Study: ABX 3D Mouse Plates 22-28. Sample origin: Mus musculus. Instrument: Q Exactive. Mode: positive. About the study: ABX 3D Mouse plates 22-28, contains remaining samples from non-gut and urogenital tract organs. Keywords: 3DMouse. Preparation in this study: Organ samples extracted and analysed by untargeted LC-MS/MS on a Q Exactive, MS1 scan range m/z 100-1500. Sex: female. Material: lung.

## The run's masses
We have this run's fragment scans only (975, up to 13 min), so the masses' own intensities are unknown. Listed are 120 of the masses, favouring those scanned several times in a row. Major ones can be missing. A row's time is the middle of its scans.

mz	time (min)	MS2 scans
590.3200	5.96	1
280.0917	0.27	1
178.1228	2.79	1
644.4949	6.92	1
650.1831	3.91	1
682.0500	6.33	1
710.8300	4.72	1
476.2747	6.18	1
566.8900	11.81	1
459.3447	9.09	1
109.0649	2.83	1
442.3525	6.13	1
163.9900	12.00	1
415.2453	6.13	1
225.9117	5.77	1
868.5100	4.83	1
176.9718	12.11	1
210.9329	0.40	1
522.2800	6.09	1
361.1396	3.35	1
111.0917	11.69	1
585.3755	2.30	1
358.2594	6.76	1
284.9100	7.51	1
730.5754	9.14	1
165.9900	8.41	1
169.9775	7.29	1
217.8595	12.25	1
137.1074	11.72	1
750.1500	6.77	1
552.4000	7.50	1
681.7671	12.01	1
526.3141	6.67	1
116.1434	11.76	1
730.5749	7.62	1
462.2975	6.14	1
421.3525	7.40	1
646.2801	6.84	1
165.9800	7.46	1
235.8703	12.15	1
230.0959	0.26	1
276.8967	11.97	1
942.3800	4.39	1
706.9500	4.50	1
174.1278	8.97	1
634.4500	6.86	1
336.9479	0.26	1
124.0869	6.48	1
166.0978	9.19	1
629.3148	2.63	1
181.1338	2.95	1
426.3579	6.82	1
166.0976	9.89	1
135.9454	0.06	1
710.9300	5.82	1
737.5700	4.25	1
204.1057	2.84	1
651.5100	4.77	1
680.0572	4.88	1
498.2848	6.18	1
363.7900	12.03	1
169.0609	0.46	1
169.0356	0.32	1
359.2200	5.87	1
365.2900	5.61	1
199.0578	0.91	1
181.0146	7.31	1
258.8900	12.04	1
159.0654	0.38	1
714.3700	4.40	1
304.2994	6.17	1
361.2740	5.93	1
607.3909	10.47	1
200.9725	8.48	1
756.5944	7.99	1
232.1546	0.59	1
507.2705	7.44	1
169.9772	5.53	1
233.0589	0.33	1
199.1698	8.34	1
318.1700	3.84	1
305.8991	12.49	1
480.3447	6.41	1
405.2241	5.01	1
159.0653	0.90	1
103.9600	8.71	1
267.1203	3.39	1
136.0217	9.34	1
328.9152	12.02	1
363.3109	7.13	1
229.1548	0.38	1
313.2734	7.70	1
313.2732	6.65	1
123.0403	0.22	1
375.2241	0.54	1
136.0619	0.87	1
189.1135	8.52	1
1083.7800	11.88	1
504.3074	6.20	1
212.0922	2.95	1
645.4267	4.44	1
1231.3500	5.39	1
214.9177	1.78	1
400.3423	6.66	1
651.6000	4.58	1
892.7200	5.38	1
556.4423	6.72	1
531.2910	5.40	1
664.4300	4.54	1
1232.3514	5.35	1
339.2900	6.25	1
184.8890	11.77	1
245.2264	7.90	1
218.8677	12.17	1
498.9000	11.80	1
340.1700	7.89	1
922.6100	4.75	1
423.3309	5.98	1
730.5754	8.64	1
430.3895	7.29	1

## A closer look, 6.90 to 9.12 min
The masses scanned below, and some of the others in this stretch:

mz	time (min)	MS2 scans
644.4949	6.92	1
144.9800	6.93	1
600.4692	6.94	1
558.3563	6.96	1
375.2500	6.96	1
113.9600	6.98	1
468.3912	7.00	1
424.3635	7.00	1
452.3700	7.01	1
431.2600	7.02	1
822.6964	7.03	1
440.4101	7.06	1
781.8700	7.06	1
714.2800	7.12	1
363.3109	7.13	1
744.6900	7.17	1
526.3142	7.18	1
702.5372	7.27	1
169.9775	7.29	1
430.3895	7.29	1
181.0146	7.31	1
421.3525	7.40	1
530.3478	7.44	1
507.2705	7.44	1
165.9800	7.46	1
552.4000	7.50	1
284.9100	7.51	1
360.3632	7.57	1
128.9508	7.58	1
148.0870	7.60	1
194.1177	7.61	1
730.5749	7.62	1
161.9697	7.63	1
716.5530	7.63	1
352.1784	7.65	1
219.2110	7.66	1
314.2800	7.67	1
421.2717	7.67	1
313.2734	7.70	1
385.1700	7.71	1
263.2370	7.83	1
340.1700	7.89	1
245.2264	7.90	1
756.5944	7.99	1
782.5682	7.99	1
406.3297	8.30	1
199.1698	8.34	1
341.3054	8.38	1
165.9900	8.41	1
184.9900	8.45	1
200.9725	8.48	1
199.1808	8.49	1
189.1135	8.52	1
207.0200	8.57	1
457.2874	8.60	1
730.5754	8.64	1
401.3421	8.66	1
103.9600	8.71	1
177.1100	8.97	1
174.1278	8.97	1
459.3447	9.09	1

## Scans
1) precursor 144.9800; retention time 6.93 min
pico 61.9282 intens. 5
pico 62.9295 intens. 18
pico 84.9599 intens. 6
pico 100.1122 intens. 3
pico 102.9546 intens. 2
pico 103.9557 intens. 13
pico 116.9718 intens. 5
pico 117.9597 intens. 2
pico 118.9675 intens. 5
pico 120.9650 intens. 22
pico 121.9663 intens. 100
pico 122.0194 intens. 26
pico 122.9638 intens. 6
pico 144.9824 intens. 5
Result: Reads as inorganic or metal-containing ion. Estimated probability 0.80.

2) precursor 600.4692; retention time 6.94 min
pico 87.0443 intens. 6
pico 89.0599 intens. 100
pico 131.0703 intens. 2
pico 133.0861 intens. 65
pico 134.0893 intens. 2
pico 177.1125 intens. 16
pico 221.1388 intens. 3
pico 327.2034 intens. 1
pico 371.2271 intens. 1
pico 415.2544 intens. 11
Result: Likely Polidocanol, CCCCCCCCCCCCOCCOCCOCCOCCOCCOCCOCCOCCOCCO or a close isomer (C30H62O10, [M+NH4]+). Estimated probability 0.86. Class: Organooxygen compounds.
Peaks: m/z 87.0443 C4H7O2+; m/z 89.0599 C4H9O2+; m/z 133.0861 C6H13O3+; m/z 177.1125 C8H17O4+; m/z 415.2544 C18H39O10+

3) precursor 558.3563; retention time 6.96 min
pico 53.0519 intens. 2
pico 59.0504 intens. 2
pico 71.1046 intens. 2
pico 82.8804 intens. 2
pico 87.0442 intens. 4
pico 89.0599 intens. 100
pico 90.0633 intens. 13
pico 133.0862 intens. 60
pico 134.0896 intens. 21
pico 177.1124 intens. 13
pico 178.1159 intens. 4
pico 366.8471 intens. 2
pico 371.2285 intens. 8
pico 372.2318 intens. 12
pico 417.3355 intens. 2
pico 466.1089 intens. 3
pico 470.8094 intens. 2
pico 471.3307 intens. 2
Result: By mass alone: 133.0862 C6H13O3+, 89.0599 C4H9O2+. No formula scored well. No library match.

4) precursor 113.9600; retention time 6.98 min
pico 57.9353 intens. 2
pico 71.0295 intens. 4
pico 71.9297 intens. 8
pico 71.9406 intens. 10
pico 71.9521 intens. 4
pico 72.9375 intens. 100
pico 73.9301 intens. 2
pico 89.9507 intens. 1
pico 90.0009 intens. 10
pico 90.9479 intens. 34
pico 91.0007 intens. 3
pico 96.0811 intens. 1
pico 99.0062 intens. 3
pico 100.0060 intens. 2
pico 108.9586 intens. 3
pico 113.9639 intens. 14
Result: Reads as inorganic or metal-containing ion. Estimated probability 0.80.

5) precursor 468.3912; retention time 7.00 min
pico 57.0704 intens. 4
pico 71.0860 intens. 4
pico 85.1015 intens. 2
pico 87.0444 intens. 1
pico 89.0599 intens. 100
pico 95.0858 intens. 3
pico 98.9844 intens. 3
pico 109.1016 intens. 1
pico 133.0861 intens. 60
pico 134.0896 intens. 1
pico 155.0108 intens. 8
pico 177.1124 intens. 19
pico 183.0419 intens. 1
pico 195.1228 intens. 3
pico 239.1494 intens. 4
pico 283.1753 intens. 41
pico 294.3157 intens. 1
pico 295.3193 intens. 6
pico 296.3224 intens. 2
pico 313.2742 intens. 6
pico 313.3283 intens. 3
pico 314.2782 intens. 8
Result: C24H54NO7+; most likely C24H50O7 as [M+NH4]+. No structure assigned. Estimated probability 0.90.
Peaks: m/z 71.0860 C5H11+; m/z 283.1753 C12H27O7+
Chance of each structure for C24H50O7 [M+NH4]+: 15% Hexaethylene glycol monododecyl ether, CCCCCCCCCCCCOCCOCCOCCOCCOCCOCCO; 5% CCCCCCCCCCC(C)OCCOCCOCCOCCOCCOCCO (in silico); 4% CCCCCCCC(CCCC)OCCOCCOCCOCCOCCOCCO; 76% not listed

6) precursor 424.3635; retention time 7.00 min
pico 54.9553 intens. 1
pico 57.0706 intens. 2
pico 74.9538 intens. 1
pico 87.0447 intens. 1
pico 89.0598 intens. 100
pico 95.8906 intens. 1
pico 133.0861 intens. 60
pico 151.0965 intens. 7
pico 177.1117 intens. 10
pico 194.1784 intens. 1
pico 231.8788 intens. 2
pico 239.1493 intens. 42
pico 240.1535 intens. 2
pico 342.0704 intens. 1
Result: Likely Laureth-5, CCCCCCCCCCCCOCCOCCOCCOCCOCCO or a close isomer (C22H46O6, [M+NH4]+). Estimated probability 0.78. Class: Organooxygen compounds.
Peaks: m/z 151.0965 C6H15O4+; m/z 239.1493 C10H23O6+
Chance of each structure for C22H46O6 [M+NH4]+: 49% Laureth-5, CCCCCCCCCCCCOCCOCCOCCOCCOCCO; 17% CCCCCCCCCCC(C)OCCOCCOCCOCCOCCO; 9% CCCCCCCCCC(CC)OCCOCCOCCOCCOCCO; 4% CCCCCCCC(CCCC)OCCOCCOCCOCCOCCO; 21% not listed

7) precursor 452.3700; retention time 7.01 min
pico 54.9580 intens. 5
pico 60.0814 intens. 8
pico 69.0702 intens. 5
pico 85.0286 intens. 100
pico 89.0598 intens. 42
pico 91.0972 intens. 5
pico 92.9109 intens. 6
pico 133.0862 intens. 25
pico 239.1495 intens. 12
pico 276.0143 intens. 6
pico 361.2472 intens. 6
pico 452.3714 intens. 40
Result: By mass alone: 133.0862 C6H13O3+, 89.0598 C4H9O2+, 85.0286 C4H5O2+, 60.0814 C3H10N+. No formula scored well. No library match.

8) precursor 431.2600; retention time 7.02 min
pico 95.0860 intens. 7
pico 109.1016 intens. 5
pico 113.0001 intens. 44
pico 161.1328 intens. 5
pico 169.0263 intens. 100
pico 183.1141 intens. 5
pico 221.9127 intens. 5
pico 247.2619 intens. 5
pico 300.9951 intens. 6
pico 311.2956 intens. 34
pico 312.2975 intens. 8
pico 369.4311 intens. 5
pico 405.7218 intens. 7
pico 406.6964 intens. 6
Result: By mass alone: 161.1328 C12H17+, 95.0860 C7H11+. No formula scored well. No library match.

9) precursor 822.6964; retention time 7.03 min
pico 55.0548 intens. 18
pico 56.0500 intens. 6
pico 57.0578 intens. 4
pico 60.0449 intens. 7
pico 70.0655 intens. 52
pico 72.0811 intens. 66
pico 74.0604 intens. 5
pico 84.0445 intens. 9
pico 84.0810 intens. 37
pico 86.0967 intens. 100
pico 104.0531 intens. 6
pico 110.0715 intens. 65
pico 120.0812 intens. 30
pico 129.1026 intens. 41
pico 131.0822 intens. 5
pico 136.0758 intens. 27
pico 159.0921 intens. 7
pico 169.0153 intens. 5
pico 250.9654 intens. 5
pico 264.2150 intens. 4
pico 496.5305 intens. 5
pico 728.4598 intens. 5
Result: By mass alone: 159.0921 C10H11N2+, 136.0758 C8H10NO+, 129.1026 C6H13N2O+, 120.0812 C8H10N+, 110.0715 C5H8N3+, 86.0967 C5H12N+, 84.0810 C5H10N+, 84.0445 C4H6NO+, 72.0811 C4H10N+, 70.0655 C4H8N+, 60.0449 C2H6NO+, 56.0500 C3H6N+, 55.0548 C4H7+. No formula scored well. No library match.

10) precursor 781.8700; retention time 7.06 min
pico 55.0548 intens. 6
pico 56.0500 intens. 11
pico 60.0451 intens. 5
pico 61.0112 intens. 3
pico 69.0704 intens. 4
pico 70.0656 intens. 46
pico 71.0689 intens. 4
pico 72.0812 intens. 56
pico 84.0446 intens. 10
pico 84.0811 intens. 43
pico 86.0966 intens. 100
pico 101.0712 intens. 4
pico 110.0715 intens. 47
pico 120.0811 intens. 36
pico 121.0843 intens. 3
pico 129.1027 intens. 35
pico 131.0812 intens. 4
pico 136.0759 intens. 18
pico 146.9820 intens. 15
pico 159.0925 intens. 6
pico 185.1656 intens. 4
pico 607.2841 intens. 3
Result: By mass alone: 136.0759 C8H10NO+, 129.1027 C6H13N2O+, 120.0811 C8H10N+, 110.0715 C5H8N3+, 86.0966 C5H12N+, 84.0811 C5H10N+, 84.0446 C4H6NO+, 72.0812 C4H10N+, 70.0656 C4H8N+, 56.0500 C3H6N+, 55.0548 C4H7+. No formula scored well. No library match.

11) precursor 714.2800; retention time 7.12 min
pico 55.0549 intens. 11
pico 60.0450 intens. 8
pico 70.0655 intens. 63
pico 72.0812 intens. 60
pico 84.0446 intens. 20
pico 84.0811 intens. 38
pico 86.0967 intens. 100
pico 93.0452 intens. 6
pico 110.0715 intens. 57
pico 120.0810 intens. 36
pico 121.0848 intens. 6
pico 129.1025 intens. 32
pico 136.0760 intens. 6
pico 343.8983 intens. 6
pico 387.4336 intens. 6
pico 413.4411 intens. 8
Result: By mass alone: 136.0760 C8H10NO+, 129.1025 C6H13N2O+, 120.0810 C8H10N+, 110.0715 C5H8N3+, 93.0452 C5H5N2+, 86.0967 C5H12N+, 84.0811 C5H10N+, 84.0446 C4H6NO+, 72.0812 C4H10N+, 70.0655 C4H8N+, 60.0450 C2H6NO+. No formula scored well. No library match.

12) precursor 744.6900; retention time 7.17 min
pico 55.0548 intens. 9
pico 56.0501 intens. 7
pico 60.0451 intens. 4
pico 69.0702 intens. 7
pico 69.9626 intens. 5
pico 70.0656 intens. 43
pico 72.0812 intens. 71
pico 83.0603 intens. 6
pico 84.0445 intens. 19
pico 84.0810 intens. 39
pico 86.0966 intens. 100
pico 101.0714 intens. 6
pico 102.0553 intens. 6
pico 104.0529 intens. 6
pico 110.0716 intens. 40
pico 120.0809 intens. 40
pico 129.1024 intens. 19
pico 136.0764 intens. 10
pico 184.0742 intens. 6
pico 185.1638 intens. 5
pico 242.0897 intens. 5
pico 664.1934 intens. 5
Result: By mass alone: 136.0764 C8H10NO+, 129.1024 C6H13N2O+, 120.0809 C8H10N+, 110.0716 C5H8N3+, 102.0553 C4H8NO2+, 101.0714 C4H9N2O+, 86.0966 C5H12N+, 84.0810 C5H10N+, 84.0445 C4H6NO+, 83.0603 C4H7N2+, 72.0812 C4H10N+, 70.0656 C4H8N+, 69.0702 C5H9+, 56.0501 C3H6N+, 55.0548 C4H7+. No formula scored well. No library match.

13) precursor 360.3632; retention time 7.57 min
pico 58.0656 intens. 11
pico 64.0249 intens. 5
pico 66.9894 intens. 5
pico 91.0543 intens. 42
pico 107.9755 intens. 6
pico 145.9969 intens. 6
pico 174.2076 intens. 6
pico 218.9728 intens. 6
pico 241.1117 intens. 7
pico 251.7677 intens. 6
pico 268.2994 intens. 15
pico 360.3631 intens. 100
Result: Likely Cetalkonium, CCCCCCCCCCCCCCCC[N+](C)(C)Cc1ccccc1 or a close isomer (C25H46N, [M]+). Estimated probability 0.75. Class: Benzene and substituted derivatives. A better scan would help confirm this.
Peaks: m/z 58.0656 C3H8N+; m/z 91.0543 C7H7+; m/z 268.2994 C18H38N+ (C7H8 lost); m/z 360.3631 C25H46N+ (precursor)
Chance of each structure: 41% Cetalkonium, CCCCCCCCCCCCCCCC[N+](C)(C)Cc1ccccc1 as [M]+; 6% N-benzyl-16-methylheptadecan-1-amine, CC(C)CCCCCCCCCCCCCCCNCc1ccccc1 as [M+H]+; 3% N-benzyloctadecan-1-amine, CCCCCCCCCCCCCCCCCCNCc1ccccc1 as [M+H]+; 3% N-benzyl-5-hexyldodecan-1-amine, CCCCCCCC(CCCCCC)CCCCNCc1ccccc1 as [M+H]+; 47% not listed

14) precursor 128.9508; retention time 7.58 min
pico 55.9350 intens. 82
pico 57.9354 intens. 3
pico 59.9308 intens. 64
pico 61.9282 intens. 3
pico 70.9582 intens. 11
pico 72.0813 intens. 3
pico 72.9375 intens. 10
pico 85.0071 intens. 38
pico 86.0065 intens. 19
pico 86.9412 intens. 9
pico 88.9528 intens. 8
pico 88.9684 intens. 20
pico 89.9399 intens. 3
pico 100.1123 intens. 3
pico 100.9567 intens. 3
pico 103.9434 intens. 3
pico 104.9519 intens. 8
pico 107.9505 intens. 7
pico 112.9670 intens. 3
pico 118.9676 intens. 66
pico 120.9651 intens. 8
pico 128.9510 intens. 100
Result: Reads as inorganic or metal-containing ion. Estimated probability 0.80.

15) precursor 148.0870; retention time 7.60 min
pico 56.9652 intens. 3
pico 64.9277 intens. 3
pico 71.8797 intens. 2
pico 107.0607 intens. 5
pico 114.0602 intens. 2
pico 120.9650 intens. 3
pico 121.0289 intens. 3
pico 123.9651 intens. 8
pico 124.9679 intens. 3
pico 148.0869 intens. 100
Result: Best ion formula, uncertain: C8H10N3+.

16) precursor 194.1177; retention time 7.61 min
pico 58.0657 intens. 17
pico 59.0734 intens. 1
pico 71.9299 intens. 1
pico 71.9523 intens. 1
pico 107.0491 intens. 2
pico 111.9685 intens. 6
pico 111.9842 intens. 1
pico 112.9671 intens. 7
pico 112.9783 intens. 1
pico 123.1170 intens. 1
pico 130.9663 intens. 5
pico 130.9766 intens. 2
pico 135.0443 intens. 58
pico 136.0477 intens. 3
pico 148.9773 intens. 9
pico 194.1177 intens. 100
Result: Tentatively (4-carboxyphenyl)methyl-trimethylazanium, C[N+](C)(C)Cc1ccc(C(=O)O)cc1 (C11H16NO2, [M]+). Estimated probability 0.52.
Peaks: m/z 58.0657 C3H8N+; m/z 135.0443 C8H7O2+ (C3H9N lost); m/z 194.1177 C11H16NO2+ (precursor)
Chance of each structure for C11H16NO2 [M]+: 52% (4-carboxyphenyl)methyl-trimethylazanium, C[N+](C)(C)Cc1ccc(C(=O)O)cc1; 48% not listed

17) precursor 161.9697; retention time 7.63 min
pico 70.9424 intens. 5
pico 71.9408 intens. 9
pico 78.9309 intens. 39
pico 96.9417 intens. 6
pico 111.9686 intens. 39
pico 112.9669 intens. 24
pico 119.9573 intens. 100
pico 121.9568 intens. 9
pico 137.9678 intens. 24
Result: Reads as inorganic or metal-containing ion. Estimated probability 0.80.

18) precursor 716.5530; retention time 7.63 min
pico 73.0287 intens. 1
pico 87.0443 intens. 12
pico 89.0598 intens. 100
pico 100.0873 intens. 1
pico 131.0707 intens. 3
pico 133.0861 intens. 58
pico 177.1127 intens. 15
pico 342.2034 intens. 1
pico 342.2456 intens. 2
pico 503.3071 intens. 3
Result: C36H78NO12+; most likely C36H74O12 as [M+NH4]+. No structure assigned. Estimated probability 0.76. Class: Organooxygen compounds.
Peaks: m/z 87.0443 C4H7O2+; m/z 89.0598 C4H9O2+; m/z 133.0861 C6H13O3+; m/z 177.1127 C8H17O4+
Chance of each structure for C36H74O12 [M+NH4]+: 46% CCCCCCCCCCCCCCOCCOCCOCCOCCOCCOCCOCCOCCOCCOCCOCCO; 54% not listed

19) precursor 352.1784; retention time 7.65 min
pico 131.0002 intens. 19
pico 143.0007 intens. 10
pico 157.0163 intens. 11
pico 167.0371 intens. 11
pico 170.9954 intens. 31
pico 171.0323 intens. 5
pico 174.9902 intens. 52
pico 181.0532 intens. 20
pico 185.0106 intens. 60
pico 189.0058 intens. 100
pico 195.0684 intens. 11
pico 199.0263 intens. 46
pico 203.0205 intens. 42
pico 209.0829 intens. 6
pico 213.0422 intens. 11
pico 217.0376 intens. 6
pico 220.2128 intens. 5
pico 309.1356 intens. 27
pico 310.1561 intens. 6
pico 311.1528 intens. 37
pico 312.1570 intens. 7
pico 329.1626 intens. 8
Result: Reads as metal adduct ion. Estimated probability 0.76.

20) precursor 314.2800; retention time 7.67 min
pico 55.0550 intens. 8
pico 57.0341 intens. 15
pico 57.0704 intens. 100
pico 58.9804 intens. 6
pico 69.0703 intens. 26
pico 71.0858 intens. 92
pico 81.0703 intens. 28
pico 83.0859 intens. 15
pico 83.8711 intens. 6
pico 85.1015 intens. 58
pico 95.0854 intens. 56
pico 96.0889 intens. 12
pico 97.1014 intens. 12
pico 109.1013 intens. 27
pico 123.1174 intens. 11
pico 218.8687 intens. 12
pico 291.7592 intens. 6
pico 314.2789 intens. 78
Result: By mass alone: 123.1174 C9H15+, 109.1013 C8H13+, 97.1014 C7H13+, 95.0854 C7H11+, 85.1015 C6H13+, 83.0859 C6H11+, 81.0703 C6H9+, 71.0858 C5H11+, 69.0703 C5H9+, 57.0704 C4H9+, 57.0341 C3H5O+. No formula scored well. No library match.

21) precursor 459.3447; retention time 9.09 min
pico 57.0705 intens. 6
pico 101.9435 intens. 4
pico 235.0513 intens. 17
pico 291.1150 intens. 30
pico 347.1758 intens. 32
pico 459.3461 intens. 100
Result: Best ion formula, uncertain: C27H48NaO4+. This ion alone may not settle the call.

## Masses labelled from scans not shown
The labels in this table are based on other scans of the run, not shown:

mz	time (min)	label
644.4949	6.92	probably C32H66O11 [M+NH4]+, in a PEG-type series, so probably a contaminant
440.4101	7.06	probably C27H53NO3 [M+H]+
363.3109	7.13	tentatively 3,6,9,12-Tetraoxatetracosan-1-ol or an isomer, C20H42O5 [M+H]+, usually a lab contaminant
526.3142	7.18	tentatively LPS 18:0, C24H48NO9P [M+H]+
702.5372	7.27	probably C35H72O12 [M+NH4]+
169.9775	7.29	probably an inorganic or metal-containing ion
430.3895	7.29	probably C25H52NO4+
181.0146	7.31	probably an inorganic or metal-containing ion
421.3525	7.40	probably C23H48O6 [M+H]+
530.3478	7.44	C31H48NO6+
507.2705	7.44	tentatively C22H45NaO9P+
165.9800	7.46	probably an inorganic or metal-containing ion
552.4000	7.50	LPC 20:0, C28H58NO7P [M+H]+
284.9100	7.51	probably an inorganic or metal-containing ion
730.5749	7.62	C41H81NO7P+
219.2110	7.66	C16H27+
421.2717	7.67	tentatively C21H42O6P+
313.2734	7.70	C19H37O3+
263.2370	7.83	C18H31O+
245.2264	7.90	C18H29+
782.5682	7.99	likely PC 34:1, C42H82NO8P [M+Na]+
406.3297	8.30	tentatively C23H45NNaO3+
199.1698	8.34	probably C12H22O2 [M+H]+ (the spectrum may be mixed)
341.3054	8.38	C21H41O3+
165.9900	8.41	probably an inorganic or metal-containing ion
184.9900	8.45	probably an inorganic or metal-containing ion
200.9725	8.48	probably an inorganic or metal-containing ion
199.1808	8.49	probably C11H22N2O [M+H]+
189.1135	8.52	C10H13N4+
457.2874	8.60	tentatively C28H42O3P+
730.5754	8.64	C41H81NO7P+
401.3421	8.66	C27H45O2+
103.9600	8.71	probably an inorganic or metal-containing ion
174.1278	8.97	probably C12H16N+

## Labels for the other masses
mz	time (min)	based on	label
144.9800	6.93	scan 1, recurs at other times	probably an inorganic or metal-containing ion (perhaps background, or a peak's tail)
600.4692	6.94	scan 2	likely Polidocanol or an isomer, C30H62O10 [M+NH4]+, usually a lab contaminant
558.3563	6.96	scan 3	unassigned
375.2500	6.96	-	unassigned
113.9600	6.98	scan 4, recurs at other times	probably an inorganic or metal-containing ion (perhaps background, or a peak's tail)
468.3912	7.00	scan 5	probably C24H50O7 [M+NH4]+, in a PEG-type series, so probably a contaminant
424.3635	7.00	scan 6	likely Laureth-5 or an isomer, C22H46O6 [M+NH4]+, usually a lab contaminant
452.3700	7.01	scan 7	unassigned
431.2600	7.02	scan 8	unassigned
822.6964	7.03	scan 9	unassigned
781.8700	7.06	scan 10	unassigned
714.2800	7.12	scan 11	unassigned
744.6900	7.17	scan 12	unassigned
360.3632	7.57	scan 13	likely Cetalkonium or an isomer, C25H46N [M]+, usually a lab contaminant
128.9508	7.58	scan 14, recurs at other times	probably an inorganic or metal-containing ion (perhaps background, or a peak's tail)
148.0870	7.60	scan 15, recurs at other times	tentatively C8H10N3+ (perhaps background, or a peak's tail)
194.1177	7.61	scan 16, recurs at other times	tentatively (4-carboxyphenyl)methyl-trimethylazanium, C11H16NO2 [M]+, usually a lab contaminant (perhaps background, or a peak's tail)
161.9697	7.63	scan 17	probably an inorganic or metal-containing ion
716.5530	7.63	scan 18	probably C36H74O12 [M+NH4]+, in a PEG-type series, so probably a contaminant
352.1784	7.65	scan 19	probably a metal adduct ion
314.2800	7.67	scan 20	unassigned
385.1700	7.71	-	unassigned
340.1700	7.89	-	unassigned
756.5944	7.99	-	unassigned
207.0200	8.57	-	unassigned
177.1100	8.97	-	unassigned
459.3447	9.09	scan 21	tentatively C27H48NaO4+